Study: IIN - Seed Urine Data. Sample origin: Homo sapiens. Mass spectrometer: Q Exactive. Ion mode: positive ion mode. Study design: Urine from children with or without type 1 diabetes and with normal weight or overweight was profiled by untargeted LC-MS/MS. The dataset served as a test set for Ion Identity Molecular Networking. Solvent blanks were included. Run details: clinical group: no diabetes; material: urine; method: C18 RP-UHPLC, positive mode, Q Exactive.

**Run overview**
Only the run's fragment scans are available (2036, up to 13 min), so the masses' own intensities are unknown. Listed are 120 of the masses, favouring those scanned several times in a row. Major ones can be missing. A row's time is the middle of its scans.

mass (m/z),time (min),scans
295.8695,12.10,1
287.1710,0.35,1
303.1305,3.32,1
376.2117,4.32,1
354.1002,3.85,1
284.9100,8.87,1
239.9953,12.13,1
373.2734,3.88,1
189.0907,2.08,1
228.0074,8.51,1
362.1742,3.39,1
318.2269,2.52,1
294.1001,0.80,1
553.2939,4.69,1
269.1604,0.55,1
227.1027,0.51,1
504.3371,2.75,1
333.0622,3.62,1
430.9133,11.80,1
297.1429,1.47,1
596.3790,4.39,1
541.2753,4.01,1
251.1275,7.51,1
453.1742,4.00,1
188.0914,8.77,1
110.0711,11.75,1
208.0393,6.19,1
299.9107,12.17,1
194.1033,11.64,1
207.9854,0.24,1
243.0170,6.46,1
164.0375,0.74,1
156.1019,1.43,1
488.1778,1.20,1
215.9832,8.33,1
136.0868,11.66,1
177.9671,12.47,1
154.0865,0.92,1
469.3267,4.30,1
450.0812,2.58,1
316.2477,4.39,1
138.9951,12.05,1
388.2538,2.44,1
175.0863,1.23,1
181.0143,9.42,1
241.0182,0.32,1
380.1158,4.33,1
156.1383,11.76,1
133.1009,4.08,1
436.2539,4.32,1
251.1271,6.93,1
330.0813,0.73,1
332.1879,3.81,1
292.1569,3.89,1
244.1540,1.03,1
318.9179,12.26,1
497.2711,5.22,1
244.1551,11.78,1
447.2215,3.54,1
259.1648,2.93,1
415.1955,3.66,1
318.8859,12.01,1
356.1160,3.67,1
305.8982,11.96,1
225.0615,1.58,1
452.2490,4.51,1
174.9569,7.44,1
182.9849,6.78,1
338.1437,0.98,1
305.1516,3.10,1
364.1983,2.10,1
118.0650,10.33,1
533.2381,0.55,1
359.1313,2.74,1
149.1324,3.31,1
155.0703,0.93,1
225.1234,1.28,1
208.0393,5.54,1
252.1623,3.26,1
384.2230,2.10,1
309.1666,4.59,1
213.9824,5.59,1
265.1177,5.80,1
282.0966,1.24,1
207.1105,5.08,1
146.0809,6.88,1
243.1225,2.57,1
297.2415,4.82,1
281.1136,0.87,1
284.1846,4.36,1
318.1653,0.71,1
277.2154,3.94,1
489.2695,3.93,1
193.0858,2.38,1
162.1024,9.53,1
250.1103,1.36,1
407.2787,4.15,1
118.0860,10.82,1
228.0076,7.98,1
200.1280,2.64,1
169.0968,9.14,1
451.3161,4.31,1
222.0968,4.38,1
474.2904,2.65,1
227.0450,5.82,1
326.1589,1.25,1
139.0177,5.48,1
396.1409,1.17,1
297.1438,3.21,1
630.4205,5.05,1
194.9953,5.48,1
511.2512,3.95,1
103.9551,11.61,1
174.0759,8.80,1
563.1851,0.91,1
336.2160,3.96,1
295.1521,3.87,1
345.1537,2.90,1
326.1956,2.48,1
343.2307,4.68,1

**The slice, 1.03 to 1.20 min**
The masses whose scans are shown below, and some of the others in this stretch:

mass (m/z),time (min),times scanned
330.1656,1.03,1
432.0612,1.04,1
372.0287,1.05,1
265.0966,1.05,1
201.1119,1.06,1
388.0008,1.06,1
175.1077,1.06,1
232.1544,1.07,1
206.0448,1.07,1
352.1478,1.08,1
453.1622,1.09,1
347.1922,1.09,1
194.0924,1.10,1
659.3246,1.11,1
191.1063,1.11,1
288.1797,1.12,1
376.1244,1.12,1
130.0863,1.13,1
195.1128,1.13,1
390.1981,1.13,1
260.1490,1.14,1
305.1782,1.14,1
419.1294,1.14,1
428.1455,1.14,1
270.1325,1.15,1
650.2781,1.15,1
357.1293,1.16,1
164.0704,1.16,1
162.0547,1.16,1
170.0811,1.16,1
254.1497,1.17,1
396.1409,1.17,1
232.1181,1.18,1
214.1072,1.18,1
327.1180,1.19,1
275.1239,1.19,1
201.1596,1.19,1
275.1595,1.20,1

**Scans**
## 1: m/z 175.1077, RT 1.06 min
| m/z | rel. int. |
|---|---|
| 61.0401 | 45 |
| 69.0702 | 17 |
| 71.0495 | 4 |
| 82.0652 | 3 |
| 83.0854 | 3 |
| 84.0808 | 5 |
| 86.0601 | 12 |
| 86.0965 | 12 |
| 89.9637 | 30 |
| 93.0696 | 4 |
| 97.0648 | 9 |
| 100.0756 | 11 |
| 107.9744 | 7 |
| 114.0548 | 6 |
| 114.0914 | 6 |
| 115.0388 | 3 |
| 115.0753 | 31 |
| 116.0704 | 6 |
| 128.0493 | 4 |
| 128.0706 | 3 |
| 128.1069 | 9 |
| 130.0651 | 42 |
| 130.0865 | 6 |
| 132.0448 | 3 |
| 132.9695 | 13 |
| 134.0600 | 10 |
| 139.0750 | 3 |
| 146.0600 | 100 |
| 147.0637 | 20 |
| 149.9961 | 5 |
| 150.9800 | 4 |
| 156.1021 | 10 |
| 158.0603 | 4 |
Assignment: Ion C7H15N2O3+, likely [M+H]+ of C7H14N2O3; structure open.

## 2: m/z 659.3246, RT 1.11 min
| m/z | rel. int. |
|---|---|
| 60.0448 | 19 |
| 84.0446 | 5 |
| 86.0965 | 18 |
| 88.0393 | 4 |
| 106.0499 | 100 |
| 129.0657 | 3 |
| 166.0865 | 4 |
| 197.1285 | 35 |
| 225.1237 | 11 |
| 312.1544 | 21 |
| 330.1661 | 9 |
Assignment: Best ion formula, uncertain: C28H47N6O12+.
Assigned peaks: 330.1661 = C14H24N3O6+ | 312.1544 = C14H22N3O5+ | 225.1237 = C11H17N2O3+ | 197.1285 = C10H17N2O2+ | 106.0499 = C3H8NO3+ | 88.0393 = C3H6NO2+ | 86.0965 = C5H12N+ | 84.0446 = C4H6NO+ | 60.0448 = C2H6NO+
Possible structures for C14H23N3O6 [2M+H]+ (probability): CC(C)CC(NC(=O)C1CCC(=O)N1)C(=O)NC(CO)C(=O)O (in silico) 0.20 | not listed 0.80

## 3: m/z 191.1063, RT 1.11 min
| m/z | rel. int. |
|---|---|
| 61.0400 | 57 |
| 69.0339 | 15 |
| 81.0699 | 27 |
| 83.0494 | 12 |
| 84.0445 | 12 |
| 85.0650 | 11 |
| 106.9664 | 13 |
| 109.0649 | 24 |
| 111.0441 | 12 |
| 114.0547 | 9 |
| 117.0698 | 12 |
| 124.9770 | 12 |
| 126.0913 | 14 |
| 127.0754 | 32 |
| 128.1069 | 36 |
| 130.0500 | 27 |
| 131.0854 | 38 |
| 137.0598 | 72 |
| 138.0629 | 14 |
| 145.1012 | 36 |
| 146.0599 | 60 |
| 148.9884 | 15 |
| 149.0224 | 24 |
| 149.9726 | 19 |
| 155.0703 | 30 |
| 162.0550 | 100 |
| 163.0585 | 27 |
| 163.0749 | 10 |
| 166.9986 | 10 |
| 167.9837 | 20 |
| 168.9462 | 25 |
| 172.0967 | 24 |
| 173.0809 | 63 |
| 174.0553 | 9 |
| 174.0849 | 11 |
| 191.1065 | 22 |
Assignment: Best ion formula, uncertain: C12H15O2+. Some main peaks are unassigned, so the spectrum may be mixed.

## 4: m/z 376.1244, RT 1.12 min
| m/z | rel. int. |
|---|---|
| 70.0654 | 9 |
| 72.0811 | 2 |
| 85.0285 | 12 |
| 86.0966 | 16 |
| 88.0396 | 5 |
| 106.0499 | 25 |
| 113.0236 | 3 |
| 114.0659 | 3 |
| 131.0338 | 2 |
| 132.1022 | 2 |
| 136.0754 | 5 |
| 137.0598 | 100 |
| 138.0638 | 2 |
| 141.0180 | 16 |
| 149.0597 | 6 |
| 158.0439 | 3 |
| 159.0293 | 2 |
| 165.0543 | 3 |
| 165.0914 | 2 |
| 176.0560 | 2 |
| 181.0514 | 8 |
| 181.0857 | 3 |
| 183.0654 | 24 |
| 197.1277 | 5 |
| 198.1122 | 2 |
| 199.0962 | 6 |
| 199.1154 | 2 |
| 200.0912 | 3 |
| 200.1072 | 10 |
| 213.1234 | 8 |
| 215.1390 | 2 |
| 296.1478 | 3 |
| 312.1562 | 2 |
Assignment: Best ion formula, uncertain: C15H22NO10+.
Assigned peaks: 200.1072 = C13H14NO+ | 199.0962 = C10H15O4+ | 183.0654 = C9H11O4+ | 149.0597 = C9H9O2+ | 141.0180 = C6H5O4+ | 137.0598 = C8H9O2+ | 85.0285 = C4H5O2+

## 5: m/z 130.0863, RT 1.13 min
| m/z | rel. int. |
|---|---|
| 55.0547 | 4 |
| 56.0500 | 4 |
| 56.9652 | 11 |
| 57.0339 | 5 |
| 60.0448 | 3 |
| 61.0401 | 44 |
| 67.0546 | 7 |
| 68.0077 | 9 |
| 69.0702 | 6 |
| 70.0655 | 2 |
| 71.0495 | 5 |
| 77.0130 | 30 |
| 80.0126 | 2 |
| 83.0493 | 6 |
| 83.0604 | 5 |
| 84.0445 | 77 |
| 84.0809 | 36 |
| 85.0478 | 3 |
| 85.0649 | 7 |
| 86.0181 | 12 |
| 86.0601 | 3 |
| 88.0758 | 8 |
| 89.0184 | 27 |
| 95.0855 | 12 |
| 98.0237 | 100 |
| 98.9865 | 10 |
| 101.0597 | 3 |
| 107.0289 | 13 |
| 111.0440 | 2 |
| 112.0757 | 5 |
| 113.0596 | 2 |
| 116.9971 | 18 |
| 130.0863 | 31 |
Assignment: Ion C6H12NO2+, likely [M+H]+ of C6H11NO2; structure open. Some main peaks are unassigned, so the spectrum may be mixed.

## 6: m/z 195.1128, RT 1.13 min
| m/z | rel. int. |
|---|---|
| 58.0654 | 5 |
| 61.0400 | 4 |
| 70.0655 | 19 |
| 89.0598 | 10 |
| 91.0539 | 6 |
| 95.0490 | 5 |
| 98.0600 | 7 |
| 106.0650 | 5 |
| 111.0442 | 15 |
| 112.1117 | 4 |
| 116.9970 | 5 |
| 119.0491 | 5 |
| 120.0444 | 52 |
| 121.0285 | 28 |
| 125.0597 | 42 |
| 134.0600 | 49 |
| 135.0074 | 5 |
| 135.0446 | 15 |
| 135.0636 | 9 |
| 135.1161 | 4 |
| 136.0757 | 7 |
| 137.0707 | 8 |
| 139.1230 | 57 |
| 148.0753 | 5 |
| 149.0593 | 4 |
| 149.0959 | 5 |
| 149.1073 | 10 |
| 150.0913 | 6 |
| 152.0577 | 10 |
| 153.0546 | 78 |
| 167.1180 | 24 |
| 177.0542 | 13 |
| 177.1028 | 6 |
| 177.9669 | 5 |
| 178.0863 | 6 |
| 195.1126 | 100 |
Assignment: Ion C10H15N2O2+, likely [M+H]+ of C10H14N2O2; structure open.
Assigned peaks: 195.1126 = precursor | 178.0863 = C10H12NO2+ (loss of NH3) | 177.1028 = C10H13N2O+ (loss of H2O) | 167.1180 = C9H15N2O+ (loss of CO) | 152.0577 = C7H8N2O2+• | 150.0913 = C9H12NO+ (loss of CH3NO) | 149.1073 = C9H13N2+ (loss of CH2O2) | 149.0593 = C9H9O2+ (loss of CH6N2) | 148.0753 = C9H10NO+ (loss of CH5NO) | 139.1230 = C8H15N2+ (loss of C2O2) | 137.0707 = C7H9N2O+ (loss of C3H6O) | 136.0757 = C8H10NO+ (loss of C2H5NO) | 135.0446 = C8H7O2+ (loss of C2H8N2) | 134.0600 = C8H8NO+ (loss of C2H7NO) | 125.0597 = C7H9O2+ (loss of C3H6N2) | 121.0285 = C7H5O2+ (loss of C3H10N2) | 120.0444 = C7H6NO+ (loss of C3H9NO) | 119.0491 = C8H7O+ (loss of C2H8N2O) | 112.1117 = C7H14N+ (loss of C3HNO2) | 111.0442 = C6H7O2+ (loss of C4H8N2) | 106.0650 = C7H8N+ (loss of C3H7NO2) | 98.0600 = C5H8NO+ (loss of C5H7NO) | 95.0490 = C6H7O+ | 91.0539 = C7H7+ | 70.0655 = C4H8N+ | 58.0654 = C3H8N+
Possible structures for C10H14N2O2 [M+H]+ (probability): O=C1C2CCCN2C(=O)C2CCCN12 0.11 | not listed 0.89

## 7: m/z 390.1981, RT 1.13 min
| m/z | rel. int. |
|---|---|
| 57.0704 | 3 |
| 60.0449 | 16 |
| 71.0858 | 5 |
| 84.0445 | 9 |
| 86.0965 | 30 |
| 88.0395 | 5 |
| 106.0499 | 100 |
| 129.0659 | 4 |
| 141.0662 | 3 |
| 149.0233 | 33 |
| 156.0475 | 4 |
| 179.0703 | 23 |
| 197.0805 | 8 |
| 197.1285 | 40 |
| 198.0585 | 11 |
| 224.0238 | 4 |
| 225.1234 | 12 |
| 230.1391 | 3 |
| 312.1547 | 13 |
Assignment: Small ions: 106.0499 C3H8NO3+, 86.0965 C5H12N+, 84.0445 C4H6NO+, 60.0449 C2H6NO+. No formula scored well. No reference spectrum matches.

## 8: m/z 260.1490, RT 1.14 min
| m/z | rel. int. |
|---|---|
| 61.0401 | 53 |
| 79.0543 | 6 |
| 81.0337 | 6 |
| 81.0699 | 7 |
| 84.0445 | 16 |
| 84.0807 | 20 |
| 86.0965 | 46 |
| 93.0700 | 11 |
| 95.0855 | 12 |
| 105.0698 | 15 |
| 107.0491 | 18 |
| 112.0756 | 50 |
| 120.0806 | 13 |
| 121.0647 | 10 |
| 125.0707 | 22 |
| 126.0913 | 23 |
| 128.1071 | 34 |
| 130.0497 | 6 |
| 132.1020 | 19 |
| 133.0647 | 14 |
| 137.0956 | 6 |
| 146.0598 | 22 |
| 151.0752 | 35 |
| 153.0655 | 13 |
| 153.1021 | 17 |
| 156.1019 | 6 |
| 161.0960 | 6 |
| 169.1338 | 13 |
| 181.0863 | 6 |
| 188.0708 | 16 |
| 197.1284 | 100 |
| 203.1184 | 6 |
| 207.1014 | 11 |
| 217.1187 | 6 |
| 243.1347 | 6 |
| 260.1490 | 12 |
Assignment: Ion C12H22NO5+, likely [M+H]+ of C12H21NO5; structure open. This scan alone may not settle the call.
Assigned peaks: 260.1490 = precursor | 207.1014 = C12H15O3+ (loss of 2 H2O + NH3) | 181.0863 = C10H13O3+ | 161.0960 = C11H13O+ | 156.1019 = C8H14NO2+ | 151.0752 = C9H11O2+ | 146.0598 = C9H8NO+ | 137.0956 = C9H13O+ | 133.0647 = C9H9O+ | 132.1020 = C6H14NO2+ | 130.0497 = C5H8NO3+ | 128.1071 = C7H14NO+ | 126.0913 = C7H12NO+ | 121.0647 = C8H9O+ | 120.0806 = C8H10N+ | 112.0756 = C6H10NO+ | 107.0491 = C7H7O+ | 105.0698 = C8H9+ | 95.0855 = C7H11+ | 93.0700 = C7H9+ | 86.0965 = C5H12N+ | 84.0807 = C5H10N+ | 84.0445 = C4H6NO+ | 81.0699 = C6H9+ | 81.0337 = C5H5O+ | 79.0543 = C6H7+

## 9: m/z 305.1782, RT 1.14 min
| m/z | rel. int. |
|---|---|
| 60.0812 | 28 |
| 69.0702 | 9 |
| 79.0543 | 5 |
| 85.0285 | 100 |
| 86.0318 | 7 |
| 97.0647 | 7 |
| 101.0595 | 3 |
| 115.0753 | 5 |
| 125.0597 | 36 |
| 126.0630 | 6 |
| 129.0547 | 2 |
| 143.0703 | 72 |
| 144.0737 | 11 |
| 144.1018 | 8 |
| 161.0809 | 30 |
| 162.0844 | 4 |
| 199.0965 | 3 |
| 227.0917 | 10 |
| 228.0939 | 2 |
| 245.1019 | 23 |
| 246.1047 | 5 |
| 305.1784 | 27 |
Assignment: Small ions: 161.0809 C7H13O4+, 143.0703 C7H11O3+, 115.0753 C6H11O2+, 97.0647 C6H9O+, 85.0285 C4H5O2+, 69.0702 C5H9+, 60.0812 C3H10N+. No formula scored well. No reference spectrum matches.

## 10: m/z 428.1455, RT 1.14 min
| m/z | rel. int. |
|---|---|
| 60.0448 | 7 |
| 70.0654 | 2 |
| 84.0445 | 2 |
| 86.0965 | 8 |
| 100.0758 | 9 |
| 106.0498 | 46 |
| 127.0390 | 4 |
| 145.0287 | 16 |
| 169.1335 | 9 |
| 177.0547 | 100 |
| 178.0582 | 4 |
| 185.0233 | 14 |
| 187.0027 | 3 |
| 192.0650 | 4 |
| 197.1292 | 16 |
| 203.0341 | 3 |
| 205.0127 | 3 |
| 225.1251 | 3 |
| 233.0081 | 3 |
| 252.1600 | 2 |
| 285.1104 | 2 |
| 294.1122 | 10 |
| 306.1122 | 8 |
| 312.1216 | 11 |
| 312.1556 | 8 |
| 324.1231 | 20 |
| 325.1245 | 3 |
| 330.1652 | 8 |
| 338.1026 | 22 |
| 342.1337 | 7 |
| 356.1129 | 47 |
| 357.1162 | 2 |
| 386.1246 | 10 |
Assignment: Small ions: 169.1335 C9H17N2O+, 106.0498 C3H8NO3+, 100.0758 C5H10NO+, 86.0965 C5H12N+, 60.0448 C2H6NO+. Candidate ion formulas, none certain: C21H22N3O7+, score 0.15. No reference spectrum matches.

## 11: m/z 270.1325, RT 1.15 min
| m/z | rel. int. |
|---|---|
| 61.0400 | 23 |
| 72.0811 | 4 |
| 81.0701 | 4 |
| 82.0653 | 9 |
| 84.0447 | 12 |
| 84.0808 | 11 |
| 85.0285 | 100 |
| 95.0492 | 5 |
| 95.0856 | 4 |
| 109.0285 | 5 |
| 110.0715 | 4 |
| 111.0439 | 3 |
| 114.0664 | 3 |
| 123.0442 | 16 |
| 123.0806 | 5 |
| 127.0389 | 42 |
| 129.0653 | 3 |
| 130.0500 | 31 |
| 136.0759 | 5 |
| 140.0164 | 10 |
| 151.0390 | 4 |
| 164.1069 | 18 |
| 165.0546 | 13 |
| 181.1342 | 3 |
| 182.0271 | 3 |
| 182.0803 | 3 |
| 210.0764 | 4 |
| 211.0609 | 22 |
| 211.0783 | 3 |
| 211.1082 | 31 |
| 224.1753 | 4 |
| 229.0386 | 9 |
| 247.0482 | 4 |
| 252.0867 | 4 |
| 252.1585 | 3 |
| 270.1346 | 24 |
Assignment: Ion C13H20NO5+, likely [M+H]+ of C13H19NO5; structure open.
Assigned peaks: 270.1346 = precursor | 211.0609 = C10H11O5+ (loss of C3H9N) | 165.0546 = C9H9O3+ | 164.1069 = C10H14NO+ | 136.0759 = C8H10NO+ | 130.0500 = C5H8NO3+ | 127.0389 = C6H7O3+ | 123.0806 = C8H11O+ | 123.0442 = C7H7O2+ | 109.0285 = C6H5O2+ | 95.0856 = C7H11+ | 95.0492 = C6H7O+ | 85.0285 = C4H5O2+ | 84.0808 = C5H10N+ | 84.0447 = C4H6NO+ | 82.0653 = C5H8N+ | 81.0701 = C6H9+ | 72.0811 = C4H10N+

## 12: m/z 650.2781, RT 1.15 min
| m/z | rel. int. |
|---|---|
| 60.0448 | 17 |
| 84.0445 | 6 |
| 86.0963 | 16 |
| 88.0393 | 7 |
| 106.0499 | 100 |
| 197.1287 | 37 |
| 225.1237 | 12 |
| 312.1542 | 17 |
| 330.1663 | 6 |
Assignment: Small ions: 106.0499 C3H8NO3+, 88.0393 C3H6NO2+, 86.0963 C5H12N+, 84.0445 C4H6NO+, 60.0448 C2H6NO+. No formula scored well. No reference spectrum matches.

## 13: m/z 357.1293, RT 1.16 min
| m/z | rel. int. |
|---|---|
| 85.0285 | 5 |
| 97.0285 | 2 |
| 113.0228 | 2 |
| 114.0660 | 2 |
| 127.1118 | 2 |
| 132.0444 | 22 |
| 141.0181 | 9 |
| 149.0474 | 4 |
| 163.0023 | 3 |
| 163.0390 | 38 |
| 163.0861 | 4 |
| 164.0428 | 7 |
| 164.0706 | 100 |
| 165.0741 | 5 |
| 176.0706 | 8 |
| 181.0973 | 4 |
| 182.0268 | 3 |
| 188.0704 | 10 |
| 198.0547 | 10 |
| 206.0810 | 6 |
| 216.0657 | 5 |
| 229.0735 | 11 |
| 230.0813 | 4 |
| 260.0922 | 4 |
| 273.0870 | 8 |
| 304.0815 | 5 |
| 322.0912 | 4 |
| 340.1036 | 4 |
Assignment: Ion C15H21N2O8+, likely [M+NH4]+ of C15H17NO8; structure open.
Assigned peaks: 340.1036 = C15H18NO8+ (loss of NH3) | 322.0912 = C15H16NO7+ (loss of H2O + NH3) | 304.0815 = C15H14NO6+ (loss of 2 H2O + NH3) | 273.0870 = C14H13N2O4+ | 230.0813 = C13H12NO3+ | 229.0735 = C13H11NO3+• | 216.0657 = C12H10NO3+ | 206.0810 = C11H12NO3+ | 198.0547 = C12H8NO2+ | 188.0704 = C11H10NO2+ | 181.0973 = C9H13N2O2+ | 176.0706 = C10H10NO2+ | 164.0706 = C9H10NO2+ | 163.0390 = C9H7O3+ | 141.0181 = C6H5O4+ | 132.0444 = C8H6NO+ | 85.0285 = C4H5O2+
Possible structures for C15H17NO8 [M+NH4]+ (probability): 6-Hydroxy-5-methoxyindole glucuronide, COc1cc2cc[nH]c2cc1OC1OC(C(=O)O)C(O)C(O)C1O 0.10 | 5-Hydroxy-6-methoxyindole glucuronide, COc1cc2[nH]ccc2cc1OC1OC(C(=O)O)C(O)C(O)C1O 0.04 | not listed 0.86

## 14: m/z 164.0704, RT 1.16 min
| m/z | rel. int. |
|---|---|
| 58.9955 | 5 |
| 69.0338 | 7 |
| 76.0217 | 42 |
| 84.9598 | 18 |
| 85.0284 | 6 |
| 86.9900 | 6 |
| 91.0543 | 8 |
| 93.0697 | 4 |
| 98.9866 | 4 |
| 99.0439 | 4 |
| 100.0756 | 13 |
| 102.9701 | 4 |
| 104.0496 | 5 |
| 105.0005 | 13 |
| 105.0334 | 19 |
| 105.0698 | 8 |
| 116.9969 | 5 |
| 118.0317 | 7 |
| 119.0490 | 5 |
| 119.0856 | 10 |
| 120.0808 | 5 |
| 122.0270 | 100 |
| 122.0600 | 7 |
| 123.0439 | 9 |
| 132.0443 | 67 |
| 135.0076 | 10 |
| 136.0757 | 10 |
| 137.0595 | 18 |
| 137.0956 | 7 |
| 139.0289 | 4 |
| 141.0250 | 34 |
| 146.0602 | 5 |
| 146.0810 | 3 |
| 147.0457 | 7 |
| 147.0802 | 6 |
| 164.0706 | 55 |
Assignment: Best ion formula, uncertain: C9H10NO2+. Some main peaks are unassigned, so the spectrum may be mixed.

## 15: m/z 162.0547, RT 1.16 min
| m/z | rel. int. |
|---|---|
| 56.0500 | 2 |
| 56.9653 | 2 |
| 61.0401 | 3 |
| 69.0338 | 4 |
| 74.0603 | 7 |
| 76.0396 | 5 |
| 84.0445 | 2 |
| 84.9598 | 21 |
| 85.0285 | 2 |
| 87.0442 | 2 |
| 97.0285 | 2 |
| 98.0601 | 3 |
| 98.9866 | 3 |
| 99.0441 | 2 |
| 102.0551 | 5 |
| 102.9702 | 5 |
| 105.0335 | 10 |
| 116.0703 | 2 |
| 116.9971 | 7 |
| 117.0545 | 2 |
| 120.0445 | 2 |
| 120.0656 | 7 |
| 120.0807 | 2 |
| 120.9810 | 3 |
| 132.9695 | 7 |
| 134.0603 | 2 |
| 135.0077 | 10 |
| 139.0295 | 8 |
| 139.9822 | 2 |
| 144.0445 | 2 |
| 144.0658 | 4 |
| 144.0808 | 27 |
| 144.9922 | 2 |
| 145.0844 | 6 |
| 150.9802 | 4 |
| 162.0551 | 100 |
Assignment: Best ion formula, uncertain: C9H8NO2+.

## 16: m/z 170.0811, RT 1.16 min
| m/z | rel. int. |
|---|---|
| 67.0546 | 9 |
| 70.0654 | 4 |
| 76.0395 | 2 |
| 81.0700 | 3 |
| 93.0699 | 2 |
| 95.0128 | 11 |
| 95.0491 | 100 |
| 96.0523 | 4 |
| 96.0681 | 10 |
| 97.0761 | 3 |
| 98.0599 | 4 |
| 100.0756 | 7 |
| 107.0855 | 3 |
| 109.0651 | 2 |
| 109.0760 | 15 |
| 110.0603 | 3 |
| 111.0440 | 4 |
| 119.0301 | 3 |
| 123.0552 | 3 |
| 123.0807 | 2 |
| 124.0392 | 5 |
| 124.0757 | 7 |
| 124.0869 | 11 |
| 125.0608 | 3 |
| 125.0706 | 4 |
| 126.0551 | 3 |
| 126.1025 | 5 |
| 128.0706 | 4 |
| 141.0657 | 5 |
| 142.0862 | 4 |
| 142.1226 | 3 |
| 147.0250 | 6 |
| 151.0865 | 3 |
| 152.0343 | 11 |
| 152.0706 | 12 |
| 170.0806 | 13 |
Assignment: Ion C8H12NO3+, likely [M+H]+ of C8H11NO3; structure open.
Assigned peaks: 170.0806 = precursor | 152.0706 = C8H10NO2+ (loss of H2O) | 142.0862 = C7H12NO2+ (loss of CO) | 124.0757 = C7H10NO+ (loss of CH2O2) | 124.0392 = C6H6NO2+ (loss of C2H6O) | 111.0440 = C6H7O2+ (loss of C2H5NO) | 100.0756 = C5H10NO+ (loss of C3H2O2) | 95.0491 = C6H7O+ (loss of C2H5NO2) | 95.0128 = C5H3O2+ (loss of C3H9NO) | 67.0546 = C5H7+
Possible structures for C8H11NO3 [M+H]+ (probability): 2-[[(2E,4E)-hexa-2,4-dienoyl]amino]acetic acid, CC=CC=CC(=O)NCC(=O)O (in silico) 0.11 | not listed 0.89

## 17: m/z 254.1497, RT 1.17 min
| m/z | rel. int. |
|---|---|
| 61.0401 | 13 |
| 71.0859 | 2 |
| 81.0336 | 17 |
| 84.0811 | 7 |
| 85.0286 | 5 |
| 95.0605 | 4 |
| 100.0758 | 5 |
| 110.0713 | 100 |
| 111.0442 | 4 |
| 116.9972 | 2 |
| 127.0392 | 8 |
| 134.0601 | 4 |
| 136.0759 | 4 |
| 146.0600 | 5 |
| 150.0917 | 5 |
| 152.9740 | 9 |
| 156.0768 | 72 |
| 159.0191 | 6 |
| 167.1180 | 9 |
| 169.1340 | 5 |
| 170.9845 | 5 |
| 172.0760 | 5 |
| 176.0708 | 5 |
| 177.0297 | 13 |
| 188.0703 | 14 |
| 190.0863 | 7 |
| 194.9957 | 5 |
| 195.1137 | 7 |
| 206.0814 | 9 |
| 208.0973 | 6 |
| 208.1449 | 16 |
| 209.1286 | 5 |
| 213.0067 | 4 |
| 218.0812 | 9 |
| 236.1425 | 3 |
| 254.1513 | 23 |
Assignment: C12H19N3O3, [M+H]+: CCCCCC(=O)NC(Cc1c[nH]cn1)C(=O)O or an isomer (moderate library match).
Assigned peaks: 254.1513 = precursor | 209.1286 = C11H17N2O2+ (loss of CH3NO) | 208.1449 = C11H18N3O+ (loss of CH2O2) | 208.0973 = C11H14NO3+ (loss of CH6N2) | 195.1137 = C10H15N2O2+ (loss of C2H5NO) | 169.1340 = C9H17N2O+ (loss of C3H3NO2) | 167.1180 = C9H15N2O+ (loss of C3H5NO2) | 156.0768 = C6H10N3O2+ (loss of C6H10O) | 150.0917 = C9H12NO+ | 136.0759 = C8H10NO+ | 110.0713 = C5H8N3+ | 100.0758 = C5H10NO+ | 95.0605 = C5H7N2+ | 84.0811 = C5H10N+ | 71.0859 = C5H11+

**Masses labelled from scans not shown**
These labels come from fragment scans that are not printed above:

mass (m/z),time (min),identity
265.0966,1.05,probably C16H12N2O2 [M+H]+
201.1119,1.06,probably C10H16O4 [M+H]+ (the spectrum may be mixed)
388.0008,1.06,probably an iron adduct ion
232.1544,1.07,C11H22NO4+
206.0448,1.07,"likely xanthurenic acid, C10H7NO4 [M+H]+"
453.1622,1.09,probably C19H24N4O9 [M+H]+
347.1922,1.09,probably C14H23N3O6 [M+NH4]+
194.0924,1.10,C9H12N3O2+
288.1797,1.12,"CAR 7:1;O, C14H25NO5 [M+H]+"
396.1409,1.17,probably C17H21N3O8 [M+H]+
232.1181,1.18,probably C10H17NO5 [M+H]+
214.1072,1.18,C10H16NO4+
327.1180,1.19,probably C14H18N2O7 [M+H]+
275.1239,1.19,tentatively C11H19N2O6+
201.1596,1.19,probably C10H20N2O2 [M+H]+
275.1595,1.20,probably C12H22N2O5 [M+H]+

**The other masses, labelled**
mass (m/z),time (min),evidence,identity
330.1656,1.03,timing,probably [M+H]+ of the molecule that gives 347.1922 (C14H23N3O6)
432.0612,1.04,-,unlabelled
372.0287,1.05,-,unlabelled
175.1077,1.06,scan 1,probably C7H14N2O3 [M+H]+
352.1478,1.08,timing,probably [M+Na]+ of the molecule that gives 347.1922 (C14H23N3O6)
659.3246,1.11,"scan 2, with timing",probably [2M+H]+ of the molecule that gives 347.1922 (C14H23N3O6)
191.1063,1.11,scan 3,tentatively C12H15O2+ (the spectrum may be mixed)
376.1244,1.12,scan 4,tentatively C15H22NO10+
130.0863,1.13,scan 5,probably C6H11NO2 [M+H]+ (the spectrum may be mixed)
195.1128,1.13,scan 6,probably C10H14N2O2 [M+H]+
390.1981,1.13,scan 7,unlabelled
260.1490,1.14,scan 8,probably C12H21NO5 [M+H]+
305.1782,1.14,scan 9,unlabelled
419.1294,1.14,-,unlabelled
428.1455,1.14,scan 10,unlabelled
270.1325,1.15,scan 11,probably C13H19NO5 [M+H]+
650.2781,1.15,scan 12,unlabelled
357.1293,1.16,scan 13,probably C15H17NO8 [M+NH4]+
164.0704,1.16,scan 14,tentatively C9H10NO2+ (the spectrum may be mixed)
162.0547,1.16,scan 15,tentatively C9H8NO2+
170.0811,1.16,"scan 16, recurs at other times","probably C8H11NO3 [M+H]+ (perhaps background, or a peak's tail)"
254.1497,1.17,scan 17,"tentatively CCCCCC(=O)NC(Cc1c[nH]cn1)C(=O)O or an isomer, C12H19N3O3 [M+H]+"

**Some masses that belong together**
- At 1.09 min, 4 masses probably come from one molecule, C14H23N3O6: 347.1922 [M+NH4]+, 330.1656 [M+H]+, 352.1478 [M+Na]+ and 659.3246 [2M+H]+.